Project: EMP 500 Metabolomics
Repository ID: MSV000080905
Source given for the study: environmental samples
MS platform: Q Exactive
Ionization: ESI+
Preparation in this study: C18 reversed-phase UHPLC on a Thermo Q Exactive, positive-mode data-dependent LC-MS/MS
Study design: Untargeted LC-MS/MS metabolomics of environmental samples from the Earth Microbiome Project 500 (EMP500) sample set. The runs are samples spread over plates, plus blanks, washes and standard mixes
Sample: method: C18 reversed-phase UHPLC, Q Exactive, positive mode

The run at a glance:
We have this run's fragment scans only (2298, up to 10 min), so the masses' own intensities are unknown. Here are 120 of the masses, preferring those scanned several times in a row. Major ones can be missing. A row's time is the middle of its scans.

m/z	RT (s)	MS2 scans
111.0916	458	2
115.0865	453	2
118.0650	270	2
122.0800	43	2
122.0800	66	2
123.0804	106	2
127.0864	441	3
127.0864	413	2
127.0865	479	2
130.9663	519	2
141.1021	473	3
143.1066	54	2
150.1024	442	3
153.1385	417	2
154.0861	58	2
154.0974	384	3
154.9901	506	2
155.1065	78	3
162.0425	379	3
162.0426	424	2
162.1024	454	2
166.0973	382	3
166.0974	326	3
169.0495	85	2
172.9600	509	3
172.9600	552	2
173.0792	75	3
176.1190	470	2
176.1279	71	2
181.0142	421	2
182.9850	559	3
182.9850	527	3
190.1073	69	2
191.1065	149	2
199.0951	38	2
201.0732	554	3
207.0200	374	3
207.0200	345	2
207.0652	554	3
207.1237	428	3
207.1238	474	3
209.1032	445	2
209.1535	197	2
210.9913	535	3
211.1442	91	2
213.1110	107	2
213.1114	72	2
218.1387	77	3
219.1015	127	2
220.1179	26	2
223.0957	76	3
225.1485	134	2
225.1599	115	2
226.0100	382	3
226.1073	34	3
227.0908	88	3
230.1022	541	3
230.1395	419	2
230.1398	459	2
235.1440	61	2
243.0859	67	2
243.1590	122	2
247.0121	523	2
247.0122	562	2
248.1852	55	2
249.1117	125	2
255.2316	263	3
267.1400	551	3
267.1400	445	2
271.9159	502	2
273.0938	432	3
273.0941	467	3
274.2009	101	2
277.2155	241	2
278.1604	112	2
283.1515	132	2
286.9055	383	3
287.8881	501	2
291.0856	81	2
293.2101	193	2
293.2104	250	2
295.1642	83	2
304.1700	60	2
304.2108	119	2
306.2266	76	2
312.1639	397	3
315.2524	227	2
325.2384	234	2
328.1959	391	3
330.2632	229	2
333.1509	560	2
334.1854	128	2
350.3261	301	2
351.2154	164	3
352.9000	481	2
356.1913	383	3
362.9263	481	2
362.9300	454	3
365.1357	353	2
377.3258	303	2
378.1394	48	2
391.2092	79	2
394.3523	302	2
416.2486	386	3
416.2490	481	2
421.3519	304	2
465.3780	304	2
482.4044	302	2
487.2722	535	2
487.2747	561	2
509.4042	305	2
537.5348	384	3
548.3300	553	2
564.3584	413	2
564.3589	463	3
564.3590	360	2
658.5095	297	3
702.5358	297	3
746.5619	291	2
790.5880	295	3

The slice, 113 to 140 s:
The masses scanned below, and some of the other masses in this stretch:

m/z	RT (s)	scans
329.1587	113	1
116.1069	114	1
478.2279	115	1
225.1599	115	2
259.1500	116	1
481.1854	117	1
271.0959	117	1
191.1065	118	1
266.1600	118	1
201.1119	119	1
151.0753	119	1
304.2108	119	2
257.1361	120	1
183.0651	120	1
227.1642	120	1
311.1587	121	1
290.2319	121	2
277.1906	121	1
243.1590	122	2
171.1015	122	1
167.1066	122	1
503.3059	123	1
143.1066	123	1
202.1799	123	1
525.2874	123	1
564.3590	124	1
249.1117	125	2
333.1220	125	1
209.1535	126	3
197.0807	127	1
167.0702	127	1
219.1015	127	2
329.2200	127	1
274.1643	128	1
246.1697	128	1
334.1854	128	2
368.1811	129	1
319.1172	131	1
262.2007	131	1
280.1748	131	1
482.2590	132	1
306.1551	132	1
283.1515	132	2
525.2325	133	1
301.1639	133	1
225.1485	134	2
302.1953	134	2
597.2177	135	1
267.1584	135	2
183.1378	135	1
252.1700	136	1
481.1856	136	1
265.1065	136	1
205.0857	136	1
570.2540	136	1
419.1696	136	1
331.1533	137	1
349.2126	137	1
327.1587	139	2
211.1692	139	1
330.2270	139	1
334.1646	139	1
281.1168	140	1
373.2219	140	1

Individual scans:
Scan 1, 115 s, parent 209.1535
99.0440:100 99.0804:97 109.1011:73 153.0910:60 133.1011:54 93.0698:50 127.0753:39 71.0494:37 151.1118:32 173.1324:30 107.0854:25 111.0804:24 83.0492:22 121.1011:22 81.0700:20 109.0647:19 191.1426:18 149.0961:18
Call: Ion formula C13H21O2+; adduct and structure open.
Peaks:
- m/z 71.0494 C4H7O+
- m/z 81.0700 C6H9+
- m/z 83.0492 C5H7O+
- m/z 93.0698 C7H9+
- m/z 99.0440 C5H7O2+
- m/z 99.0804 C6H11O+
- m/z 107.0854 C8H11+
- m/z 109.0647 C7H9O+
- m/z 109.1011 C8H13+
- m/z 111.0804 C7H11O+
- m/z 121.1011 C9H13+
- m/z 127.0753 C7H11O2+
- m/z 133.1011 C10H13+
- m/z 149.0961 C10H13O+
- m/z 151.1118 C10H15O+
- m/z 153.0910 C9H13O2+
- m/z 173.1324 C13H17+
- m/z 191.1426 C13H19O+

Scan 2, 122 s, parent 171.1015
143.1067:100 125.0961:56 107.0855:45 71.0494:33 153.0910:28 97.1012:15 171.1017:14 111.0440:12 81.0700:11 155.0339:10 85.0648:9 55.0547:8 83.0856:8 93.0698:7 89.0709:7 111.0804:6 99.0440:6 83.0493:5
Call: Ion formula C9H15O3+; adduct and structure open.
Peaks:
- m/z 55.0547 C4H7+
- m/z 71.0494 C4H7O+
- m/z 81.0700 C6H9+
- m/z 83.0493 C5H7O+
- m/z 83.0856 C6H11+
- m/z 85.0648 C5H9O+
- m/z 93.0698 C7H9+
- m/z 97.1012 C7H13+
- m/z 99.0440 C5H7O2+
- m/z 107.0855 C8H11+
- m/z 111.0440 C6H7O2+
- m/z 111.0804 C7H11O+
- m/z 125.0961 C8H13O+
- m/z 143.1067 C8H15O2+
- m/z 153.0910 C9H13O2+
- m/z 171.1017 precursor

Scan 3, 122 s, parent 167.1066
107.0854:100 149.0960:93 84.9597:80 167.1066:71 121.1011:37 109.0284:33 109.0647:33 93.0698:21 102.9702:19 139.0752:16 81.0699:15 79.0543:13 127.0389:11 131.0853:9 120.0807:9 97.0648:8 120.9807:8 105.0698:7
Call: Ion formula C10H15O2+; adduct and structure open. May be an in-source fragment.
Peaks:
- m/z 79.0543 C6H7+
- m/z 81.0699 C6H9+
- m/z 93.0698 C7H9+
- m/z 97.0648 C6H9O+
- m/z 105.0698 C8H9+
- m/z 107.0854 C8H11+
- m/z 109.0284 C6H5O2+
- m/z 109.0647 C7H9O+
- m/z 121.1011 C9H13+
- m/z 131.0853 C10H11+
- m/z 139.0752 C8H11O2+
- m/z 149.0960 C10H13O+
- m/z 167.1066 precursor

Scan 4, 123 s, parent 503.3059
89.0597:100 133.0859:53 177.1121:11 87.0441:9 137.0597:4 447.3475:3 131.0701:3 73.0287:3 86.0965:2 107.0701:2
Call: [M+H]+, C22H46O12, OCCOCCOCCOCCOCCOCCOCCOCCOCCOCCOCCO, undecaethylene glycol [level 2]. Class: Organooxygen compounds.
Peaks:
- m/z 87.0441 C4H7O2+
- m/z 89.0597 C4H9O2+
- m/z 107.0701 C4H11O3+
- m/z 131.0701 C6H11O3+
- m/z 133.0859 C6H13O3+
- m/z 177.1121 C8H17O4+

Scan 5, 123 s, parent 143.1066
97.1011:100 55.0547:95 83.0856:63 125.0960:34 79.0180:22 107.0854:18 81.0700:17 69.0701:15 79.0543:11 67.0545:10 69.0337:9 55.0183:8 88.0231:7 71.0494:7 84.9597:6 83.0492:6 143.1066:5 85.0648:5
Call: Ion formula C8H15O2+; adduct and structure open.
Peaks:
- m/z 55.0183 C3H3O+
- m/z 55.0547 C4H7+
- m/z 67.0545 C5H7+
- m/z 69.0337 C4H5O+
- m/z 69.0701 C5H9+
- m/z 71.0494 C4H7O+
- m/z 79.0543 C6H7+
- m/z 81.0700 C6H9+
- m/z 83.0492 C5H7O+
- m/z 83.0856 C6H11+
- m/z 85.0648 C5H9O+
- m/z 97.1011 C7H13+
- m/z 107.0854 C8H11+
- m/z 125.0960 C8H13O+
- m/z 143.1066 precursor

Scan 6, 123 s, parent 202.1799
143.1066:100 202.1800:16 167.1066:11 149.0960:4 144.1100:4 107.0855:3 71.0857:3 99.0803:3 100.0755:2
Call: [M]+ of C11H24NO2, probably Hexanoylcholine, CCCCCC(=O)OCC[N+](C)(C)C. Likely class: Organonitrogen compounds.
Structure candidates for C11H24NO2 [M]+, most likely first:
- 0.72 Hexanoylcholine, CCCCCC(=O)OCC[N+](C)(C)C
- 0.28 something else
Peaks:
- m/z 143.1066 C8H15O2+
- m/z 202.1800 precursor

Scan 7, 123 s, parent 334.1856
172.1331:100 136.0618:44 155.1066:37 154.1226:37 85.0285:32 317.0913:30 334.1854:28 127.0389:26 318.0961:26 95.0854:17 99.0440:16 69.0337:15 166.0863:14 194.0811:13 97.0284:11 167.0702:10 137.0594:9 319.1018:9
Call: Best ion formula, uncertain: C15H28NO7+.
Peaks:
- m/z 69.0337 C4H5O+
- m/z 85.0285 C4H5O2+
- m/z 95.0854 C7H11+
- m/z 97.0284 C5H5O2+
- m/z 99.0440 C5H7O2+
- m/z 127.0389 C6H7O3+
- m/z 137.0594 C8H9O2+
- m/z 154.1226 C9H16NO+
- m/z 155.1066 C9H15O2+
- m/z 166.0863 C9H12NO2+
- m/z 167.0702 C9H11O3+
- m/z 172.1331 C9H18NO2+
- m/z 334.1854 precursor

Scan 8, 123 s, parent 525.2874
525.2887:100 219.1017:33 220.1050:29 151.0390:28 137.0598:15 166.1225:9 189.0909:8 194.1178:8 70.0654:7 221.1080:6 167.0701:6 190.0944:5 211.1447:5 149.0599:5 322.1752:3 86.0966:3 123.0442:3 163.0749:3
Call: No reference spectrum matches. No formula scored well. Fragments with one fitting formula: 123.0442 C7H7O2+, 86.0966 C5H12N+, 70.0654 C4H8N+. Possible markers: 70.0654 (proline immonium).

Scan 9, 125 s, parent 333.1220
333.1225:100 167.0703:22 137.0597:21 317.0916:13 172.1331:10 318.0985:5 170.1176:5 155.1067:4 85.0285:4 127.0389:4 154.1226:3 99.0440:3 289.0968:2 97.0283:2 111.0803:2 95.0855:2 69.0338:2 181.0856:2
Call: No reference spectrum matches. Ranked ion formulas (unconfirmed): C12H21N4O5S+, score 0.12; C20H17N2O3+, score 0.09. Fragments with one fitting formula: 170.1176 C9H16NO2+, 155.1067 C9H15O2+, 154.1226 C9H16NO+, 127.0389 C6H7O3+, 97.0283 C5H5O2+, 95.0855 C7H11+, 85.0285 C4H5O2+, 69.0338 C4H5O+.

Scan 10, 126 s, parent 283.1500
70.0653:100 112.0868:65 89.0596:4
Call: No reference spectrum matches. No formula scored well. Fragments with one fitting formula: 112.0868 C5H10N3+, 70.0653 C4H8N+. Possible markers: 70.0653 (proline immonium).

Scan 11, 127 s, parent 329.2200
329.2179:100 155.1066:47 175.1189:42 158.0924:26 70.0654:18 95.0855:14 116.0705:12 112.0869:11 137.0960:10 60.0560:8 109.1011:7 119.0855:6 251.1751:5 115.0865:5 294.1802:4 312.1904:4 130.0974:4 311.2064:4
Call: Likely formula C15H28N4O4 ([M+H]+, ion C15H29N4O4+).
Peaks:
- m/z 70.0654 C4H8N+
- m/z 95.0855 C7H11+
- m/z 109.1011 C8H13+
- m/z 112.0869 C5H10N3+
- m/z 115.0865 C5H11N2O+
- m/z 116.0705 C5H10NO2+
- m/z 119.0855 C9H11+
- m/z 130.0974 C5H12N3O+
- m/z 137.0960 C9H13O+
- m/z 155.1066 C9H15O2+
- m/z 158.0924 C6H12N3O2+
- m/z 175.1189 C6H15N4O2+
- m/z 251.1751 C14H23N2O2+
- m/z 294.1802 C15H24N3O3+
- m/z 311.2064 C15H27N4O3+
- m/z 312.1904 C15H26N3O4+
- m/z 329.2179 precursor

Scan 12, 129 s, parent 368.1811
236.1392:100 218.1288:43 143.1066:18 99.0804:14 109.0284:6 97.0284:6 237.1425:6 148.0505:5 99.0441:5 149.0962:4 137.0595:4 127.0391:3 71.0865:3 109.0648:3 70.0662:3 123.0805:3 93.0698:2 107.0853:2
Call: Likely formula C17H25N3O6 ([M+H]+, ion C17H26N3O6+). Likely class: Pyrimidine nucleosides.
Structure candidates for C17H25N3O6 [M+H]+, most likely first:
- 0.15 CCCCCC(O)c1cnc2ccn(C3OC(CO)C(O)C3O)c(=O)n12 (in silico)
- 0.85 something else
Peaks:
- m/z 97.0284 C5H5O2+
- m/z 99.0441 C5H7O2+
- m/z 99.0804 C6H11O+
- m/z 109.0284 C6H5O2+
- m/z 143.1066 C8H15O2+
- m/z 148.0505 C7H6N3O+
- m/z 149.0962 C10H13O+
- m/z 218.1288 C12H16N3O+
- m/z 236.1392 C12H18N3O2+

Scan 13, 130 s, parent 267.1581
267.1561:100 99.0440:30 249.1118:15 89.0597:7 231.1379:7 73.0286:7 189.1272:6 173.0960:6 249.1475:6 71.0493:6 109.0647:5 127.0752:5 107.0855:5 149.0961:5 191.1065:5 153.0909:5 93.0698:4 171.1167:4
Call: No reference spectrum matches. No formula scored well. Precursor loses H2O to 249.1475, 2 H2O to 231.1379. Fragments with one fitting formula: 149.0961 C10H13O+, 107.0855 C8H11+, 93.0698 C7H9+, 89.0597 C4H9O2+, 73.0286 C3H5O2+, 71.0493 C4H7O+. Possible markers: 89.0597 (polyethylene glycol unit).

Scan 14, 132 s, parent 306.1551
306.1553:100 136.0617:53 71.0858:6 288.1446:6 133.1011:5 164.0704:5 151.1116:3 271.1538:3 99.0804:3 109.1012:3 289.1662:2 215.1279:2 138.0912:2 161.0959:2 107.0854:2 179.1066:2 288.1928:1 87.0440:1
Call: Best ion formula, uncertain: C14H20N5O3+.
Structure candidates for C14H19N5O3 [M+H]+, most likely first:
- 0.05 C=CC(C)CC1OC(n2cnc3c(N)ncnc32)C(O)C1O
- 0.04 Nc1ncnc2c1ncn2C1C=C(CO)C(CO)C1CCO
- 0.03 Nc1ncnc2c1ncn2C1CC2(O)CCCC2(O)CC1O
- 0.03 CC1(C)OC2C(CO)CC(n3cnc4c(N)ncnc43)C2O1
- 0.85 something else
Peaks:
- m/z 71.0858 C5H11+
- m/z 99.0804 C6H11O+
- m/z 109.1012 C8H13+
- m/z 133.1011 C10H13+
- m/z 136.0617 C5H6N5+
- m/z 151.1116 C10H15O+
- m/z 164.0704 C9H10NO2+
- m/z 215.1279 C12H15N4+
- m/z 288.1446 C14H18N5O2+
- m/z 306.1553 precursor

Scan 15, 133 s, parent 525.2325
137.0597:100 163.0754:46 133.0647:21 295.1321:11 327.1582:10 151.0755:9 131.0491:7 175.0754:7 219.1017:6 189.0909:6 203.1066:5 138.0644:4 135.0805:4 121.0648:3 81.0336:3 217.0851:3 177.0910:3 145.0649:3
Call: [M+H]+ of C26H36O11; a weak lead is Secoisolariciresinol monoglucoside, COc1cc(CC(CO)C(COC2OC(CO)C(O)C(O)C2O)Cc2ccc(O)c(OC)c2)ccc1O or something close to it. Likely class: Lignan glycosides.
Structure candidates for C26H36O11 [M+H]+, most likely first:
- 0.27 Secoisolariciresinol monoglucoside, COc1cc(CC(CO)C(COC2OC(CO)C(O)C(O)C2O)Cc2ccc(O)c(OC)c2)ccc1O
- 0.73 something else
Peaks:
- m/z 131.0491 C9H7O+
- m/z 133.0647 C9H9O+
- m/z 137.0597 C8H9O2+
- m/z 151.0755 C9H11O2+
- m/z 163.0754 C10H11O2+
- m/z 175.0754 C11H11O2+
- m/z 189.0909 C12H13O2+
- m/z 203.1066 C13H15O2+
- m/z 219.1017 C13H15O3+
- m/z 327.1582 C20H23O4+

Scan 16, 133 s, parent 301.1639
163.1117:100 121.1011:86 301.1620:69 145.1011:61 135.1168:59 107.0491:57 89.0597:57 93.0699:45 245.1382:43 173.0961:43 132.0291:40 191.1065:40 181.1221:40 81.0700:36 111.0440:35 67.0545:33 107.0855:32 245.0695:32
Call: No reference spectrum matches. No formula scored well. Precursor loses C6H12O6 to 121.1011. Fragments with one fitting formula: 145.1011 C11H13+, 135.1168 C10H15+, 121.1011 C9H13+, 111.0440 C6H7O2+, 107.0855 C8H11+, 107.0491 C7H7O+, 93.0699 C7H9+, 89.0597 C4H9O2+, 81.0700 C6H9+, 67.0545 C5H7+. Possible markers: 89.0597 (polyethylene glycol unit).

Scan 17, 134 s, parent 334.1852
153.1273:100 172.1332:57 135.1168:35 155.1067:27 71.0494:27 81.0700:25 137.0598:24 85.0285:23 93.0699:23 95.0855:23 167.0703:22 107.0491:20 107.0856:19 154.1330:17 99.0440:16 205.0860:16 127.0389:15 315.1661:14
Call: Best ion formula, uncertain: C15H28NO7+.
Peaks:
- m/z 71.0494 C4H7O+
- m/z 81.0700 C6H9+
- m/z 85.0285 C4H5O2+
- m/z 93.0699 C7H9+
- m/z 95.0855 C7H11+
- m/z 99.0440 C5H7O2+
- m/z 107.0491 C7H7O+
- m/z 107.0856 C8H11+
- m/z 127.0389 C6H7O3+
- m/z 135.1168 C10H15+
- m/z 137.0598 C8H9O2+
- m/z 153.1273 C10H17O+
- m/z 155.1067 C9H15O2+
- m/z 167.0703 C9H11O3+
- m/z 172.1332 C9H18NO2+
- m/z 205.0860 C12H13O3+
- m/z 315.1661 C15H25NO6+•

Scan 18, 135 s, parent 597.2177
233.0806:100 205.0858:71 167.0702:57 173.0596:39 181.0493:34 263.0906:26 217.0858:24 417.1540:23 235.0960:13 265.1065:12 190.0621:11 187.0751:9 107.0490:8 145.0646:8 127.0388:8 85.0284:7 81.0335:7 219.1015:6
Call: [M+H]+ of C28H36O14; a weak lead is COc1cc(C(=O)C2COC(c3cc(OC)c(OC4OC(CO)C(O)C(O)C4O)c(OC)c3)C2CO)cc(OC)c1O or something close to it. Likely class: Lignan glycosides.
Peaks:
- m/z 81.0335 C5H5O+
- m/z 85.0284 C4H5O2+
- m/z 107.0490 C7H7O+
- m/z 127.0388 C6H7O3+
- m/z 145.0646 C10H9O+
- m/z 167.0702 C9H11O3+
- m/z 173.0596 C11H9O2+
- m/z 181.0493 C9H9O4+
- m/z 187.0751 C12H11O2+
- m/z 190.0621 C11H10O3+•
- m/z 205.0858 C12H13O3+
- m/z 217.0858 C13H13O3+
- m/z 219.1015 C13H15O3+
- m/z 233.0806 C13H13O4+
- m/z 235.0960 C13H15O4+
- m/z 263.0906 C14H15O5+
- m/z 265.1065 C14H17O5+
- m/z 417.1540 C22H25O8+

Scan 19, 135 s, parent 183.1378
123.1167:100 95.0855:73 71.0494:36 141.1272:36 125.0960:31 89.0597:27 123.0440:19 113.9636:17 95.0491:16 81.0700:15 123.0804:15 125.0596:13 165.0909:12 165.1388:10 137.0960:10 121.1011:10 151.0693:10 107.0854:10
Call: Likely formula C11H18O2 ([M+H]+, ion C11H19O2+).
Peaks:
- m/z 71.0494 C4H7O+
- m/z 81.0700 C6H9+
- m/z 95.0491 C6H7O+
- m/z 95.0855 C7H11+
- m/z 107.0854 C8H11+
- m/z 121.1011 C9H13+
- m/z 123.0804 C8H11O+
- m/z 123.1167 C9H15+
- m/z 125.0596 C7H9O2+
- m/z 125.0960 C8H13O+
- m/z 137.0960 C9H13O+
- m/z 141.1272 C9H17O+

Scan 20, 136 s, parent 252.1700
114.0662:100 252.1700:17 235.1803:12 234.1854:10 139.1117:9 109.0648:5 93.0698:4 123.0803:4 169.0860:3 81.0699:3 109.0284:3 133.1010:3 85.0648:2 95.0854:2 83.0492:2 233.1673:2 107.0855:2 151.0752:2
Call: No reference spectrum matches. Ranked ion formulas (unconfirmed): C13H22N3O2+, score 0.14. Fragments with one fitting formula: 139.1117 C9H15O+, 114.0662 C4H8N3O+, 109.0648 C7H9O+.

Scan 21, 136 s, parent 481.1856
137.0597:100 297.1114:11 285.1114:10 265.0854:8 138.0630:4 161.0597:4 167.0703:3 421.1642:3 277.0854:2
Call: Likely formula C27H28O8 ([M+H]+, ion C27H29O8+).
Peaks:
- m/z 137.0597 C8H9O2+
- m/z 265.0854 C17H13O3+
- m/z 285.1114 C17H17O4+
- m/z 297.1114 C18H17O4+

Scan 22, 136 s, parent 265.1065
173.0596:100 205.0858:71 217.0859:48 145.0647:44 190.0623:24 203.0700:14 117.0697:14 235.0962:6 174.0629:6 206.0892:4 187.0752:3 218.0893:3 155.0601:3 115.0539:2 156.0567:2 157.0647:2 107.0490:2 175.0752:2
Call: Ion formula C14H17O5+; adduct and structure open.
Peaks:
- m/z 117.0697 C9H9+
- m/z 145.0647 C10H9O+
- m/z 173.0596 C11H9O2+
- m/z 190.0623 C11H10O3+•
- m/z 203.0700 C12H11O3+
- m/z 205.0858 C12H13O3+
- m/z 217.0859 C13H13O3+
- m/z 235.0962 C13H15O4+

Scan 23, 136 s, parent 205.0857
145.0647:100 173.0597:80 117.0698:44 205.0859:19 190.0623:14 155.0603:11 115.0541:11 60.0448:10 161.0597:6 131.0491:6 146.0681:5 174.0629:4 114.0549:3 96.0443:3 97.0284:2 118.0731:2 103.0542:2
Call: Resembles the [M+H-H2O]+ spectrum of Sinapyl alcohol (COc1cc(C=CCO)cc(OC)c1O, m/z 193.0859); the precursor differs by +C. That gives C12H13O3+. The link is tentative.
Peaks:
- m/z 103.0542 C8H7+
- m/z 115.0541 C9H7+
- m/z 117.0698 C9H9+
- m/z 131.0491 C9H7O+
- m/z 145.0647 C10H9O+
- m/z 161.0597 C10H9O2+
- m/z 173.0597 C11H9O2+
- m/z 190.0623 C11H10O3+•
- m/z 205.0859 precursor

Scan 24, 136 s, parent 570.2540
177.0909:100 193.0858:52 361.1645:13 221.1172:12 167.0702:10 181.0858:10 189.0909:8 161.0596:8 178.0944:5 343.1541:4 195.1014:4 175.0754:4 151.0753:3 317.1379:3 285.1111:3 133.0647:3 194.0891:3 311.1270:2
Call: [M+NH4]+ of C27H36O12; a weak lead is COc1cc(C2Oc3c(OC)cc(CCCO)cc3C2COC2OC(CO)C(O)C(O)C2O)cc(OC)c1O or something close to it.
Structure candidates for C27H36O12 [M+NH4]+, most likely first:
- 0.25 COc1cc(C2Oc3c(OC)cc(CCCO)cc3C2COC2OC(CO)C(O)C(O)C2O)cc(OC)c1O
- 0.75 something else
Peaks:
- m/z 161.0596 C10H9O2+
- m/z 167.0702 C9H11O3+
- m/z 177.0909 C11H13O2+
- m/z 181.0858 C10H13O3+
- m/z 189.0909 C12H13O2+
- m/z 193.0858 C11H13O3+
- m/z 195.1014 C11H15O3+
- m/z 221.1172 C13H17O3+
- m/z 343.1541 C20H23O5+
- m/z 361.1645 C20H25O6+

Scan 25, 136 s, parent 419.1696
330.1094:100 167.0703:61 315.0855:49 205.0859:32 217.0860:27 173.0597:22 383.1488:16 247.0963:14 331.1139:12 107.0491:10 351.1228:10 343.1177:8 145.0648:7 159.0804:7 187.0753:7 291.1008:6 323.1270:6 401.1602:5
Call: Tentative: syringaresinol (C22H26O8, [M+H]+), COc1cc(C2OCC3C(c4cc(OC)c(O)c(OC)c4)OCC23)cc(OC)c1O, or a close isomer. Belongs to Lignans, neolignans and related compounds > Furanoid lignans.
Peaks:
- m/z 107.0491 C7H7O+
- m/z 145.0648 C10H9O+
- m/z 167.0703 C9H11O3+
- m/z 173.0597 C11H9O2+
- m/z 187.0753 C12H11O2+
- m/z 205.0859 C12H13O3+
- m/z 217.0860 C13H13O3+
- m/z 247.0963 C14H15O4+
- m/z 291.1008 C19H15O3+
- m/z 315.0855 C17H15O6+
- m/z 330.1094 C18H18O6+•
- m/z 343.1177 C19H19O6+
- m/z 351.1228 C21H19O5+

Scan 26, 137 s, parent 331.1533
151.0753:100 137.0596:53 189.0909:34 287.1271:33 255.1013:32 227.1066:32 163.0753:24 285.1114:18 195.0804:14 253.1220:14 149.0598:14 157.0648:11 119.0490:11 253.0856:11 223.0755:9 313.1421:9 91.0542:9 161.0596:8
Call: Ion formula C19H23O5+; adduct and structure open.
Peaks:
- m/z 91.0542 C7H7+
- m/z 119.0490 C8H7O+
- m/z 137.0596 C8H9O2+
- m/z 149.0598 C9H9O2+
- m/z 151.0753 C9H11O2+
- m/z 157.0648 C11H9O+
- m/z 161.0596 C10H9O2+
- m/z 163.0753 C10H11O2+
- m/z 189.0909 C12H13O2+
- m/z 195.0804 C14H11O+
- m/z 227.1066 C15H15O2+
- m/z 253.0856 C16H13O3+
- m/z 253.1220 C17H17O2+
- m/z 255.1013 C16H15O3+
- m/z 285.1114 C17H17O4+
- m/z 287.1271 C17H19O4+
- m/z 313.1421 C19H21O4+

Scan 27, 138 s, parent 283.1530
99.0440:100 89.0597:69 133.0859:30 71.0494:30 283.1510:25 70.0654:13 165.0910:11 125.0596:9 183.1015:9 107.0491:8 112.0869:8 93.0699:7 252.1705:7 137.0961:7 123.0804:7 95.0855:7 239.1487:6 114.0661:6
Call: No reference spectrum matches. No formula scored well. Fragments with one fitting formula: 137.0961 C9H13O+, 133.0859 C6H13O3+, 125.0596 C7H9O2+, 123.0804 C8H11O+, 114.0661 C4H8N3O+, 112.0869 C5H10N3+, 107.0491 C7H7O+, 99.0440 C5H7O2+, 95.0855 C7H11+, 93.0699 C7H9+, 89.0597 C4H9O2+, 71.0494 C4H7O+, 70.0654 C4H8N+. Possible markers: 133.0859 (polyethylene glycol unit), 89.0597 (polyethylene glycol unit).

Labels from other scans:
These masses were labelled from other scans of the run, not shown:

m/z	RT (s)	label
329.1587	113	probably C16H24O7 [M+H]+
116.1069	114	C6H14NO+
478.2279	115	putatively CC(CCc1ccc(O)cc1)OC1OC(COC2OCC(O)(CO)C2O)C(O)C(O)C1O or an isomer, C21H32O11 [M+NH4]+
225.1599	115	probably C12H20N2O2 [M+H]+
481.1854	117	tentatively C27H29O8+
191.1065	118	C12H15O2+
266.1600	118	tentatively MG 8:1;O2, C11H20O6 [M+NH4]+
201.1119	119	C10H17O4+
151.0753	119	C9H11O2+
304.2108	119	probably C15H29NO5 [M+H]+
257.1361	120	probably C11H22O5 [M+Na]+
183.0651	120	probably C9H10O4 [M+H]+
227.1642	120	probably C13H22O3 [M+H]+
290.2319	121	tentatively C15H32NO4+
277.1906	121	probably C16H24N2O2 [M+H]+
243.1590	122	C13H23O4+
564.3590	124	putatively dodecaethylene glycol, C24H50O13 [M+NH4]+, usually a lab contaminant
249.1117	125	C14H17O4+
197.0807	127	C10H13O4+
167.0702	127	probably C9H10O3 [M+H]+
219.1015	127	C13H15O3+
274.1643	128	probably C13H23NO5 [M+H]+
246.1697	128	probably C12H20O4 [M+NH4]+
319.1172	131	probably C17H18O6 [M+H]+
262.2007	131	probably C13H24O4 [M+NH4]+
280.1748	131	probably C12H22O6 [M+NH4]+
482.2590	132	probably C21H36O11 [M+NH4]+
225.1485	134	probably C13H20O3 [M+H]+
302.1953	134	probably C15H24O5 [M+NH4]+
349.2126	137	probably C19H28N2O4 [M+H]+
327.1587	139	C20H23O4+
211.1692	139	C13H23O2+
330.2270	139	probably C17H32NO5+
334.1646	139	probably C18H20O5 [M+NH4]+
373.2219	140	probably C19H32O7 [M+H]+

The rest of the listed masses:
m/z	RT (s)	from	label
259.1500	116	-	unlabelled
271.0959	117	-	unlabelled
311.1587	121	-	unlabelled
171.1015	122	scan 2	C9H15O3+
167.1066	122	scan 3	C10H15O2+
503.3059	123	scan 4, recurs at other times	putatively undecaethylene glycol, C22H46O12 [M+H]+, usually a lab contaminant (perhaps background, or a peak's tail)
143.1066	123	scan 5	C8H15O2+
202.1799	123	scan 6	likely Hexanoylcholine, C11H24NO2 [M]+
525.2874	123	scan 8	unlabelled
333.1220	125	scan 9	unlabelled
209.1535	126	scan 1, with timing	probably [M+H-2H2O]+ of the molecule that gives 262.2007 (C13H24O4)
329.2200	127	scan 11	probably C15H28N4O4 [M+H]+
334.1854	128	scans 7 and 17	tentatively C15H28NO7+
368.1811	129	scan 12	probably C17H25N3O6 [M+H]+
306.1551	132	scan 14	tentatively C14H20N5O3+
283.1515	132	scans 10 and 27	unlabelled
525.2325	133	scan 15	tentatively Secoisolariciresinol monoglucoside or an isomer, C26H36O11 [M+H]+
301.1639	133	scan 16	unlabelled
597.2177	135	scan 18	tentatively COc1cc(C(=O)C2COC(c3cc(OC)c(OC4OC(CO)C(O)C(O)C4O)c(OC)c3)C2CO)cc(OC)c1O or an isomer, C28H36O14 [M+H]+
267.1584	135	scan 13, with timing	probably [M+H-H2O]+ of the molecule that gives 302.1953 (C15H24O5)
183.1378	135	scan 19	probably C11H18O2 [M+H]+
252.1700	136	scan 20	unlabelled
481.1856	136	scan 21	probably C27H28O8 [M+H]+
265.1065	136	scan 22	C14H17O5+
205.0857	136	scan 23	C12H13O3+
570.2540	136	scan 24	tentatively COc1cc(C2Oc3c(OC)cc(CCCO)cc3C2COC2OC(CO)C(O)C(O)C2O)cc(OC)c1O or an isomer, C27H36O12 [M+NH4]+
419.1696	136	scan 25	tentatively syringaresinol or an isomer, C22H26O8 [M+H]+
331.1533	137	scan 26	C19H23O5+
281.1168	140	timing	probably [M+H-2H2O]+ of the molecule that gives 334.1646 (C18H20O5)

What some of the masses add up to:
- At 131 s, 2 masses probably come from one molecule, C13H24O4: 262.2007 [M+NH4]+ and 209.1535 [M+H-2H2O]+.
- At 134 s, 2 masses probably come from one molecule, C15H24O5: 302.1953 [M+NH4]+ and 267.1584 [M+H-H2O]+.
- At 139 s, 2 masses probably come from one molecule, C18H20O5: 334.1646 [M+NH4]+ and 281.1168 [M+H-2H2O]+.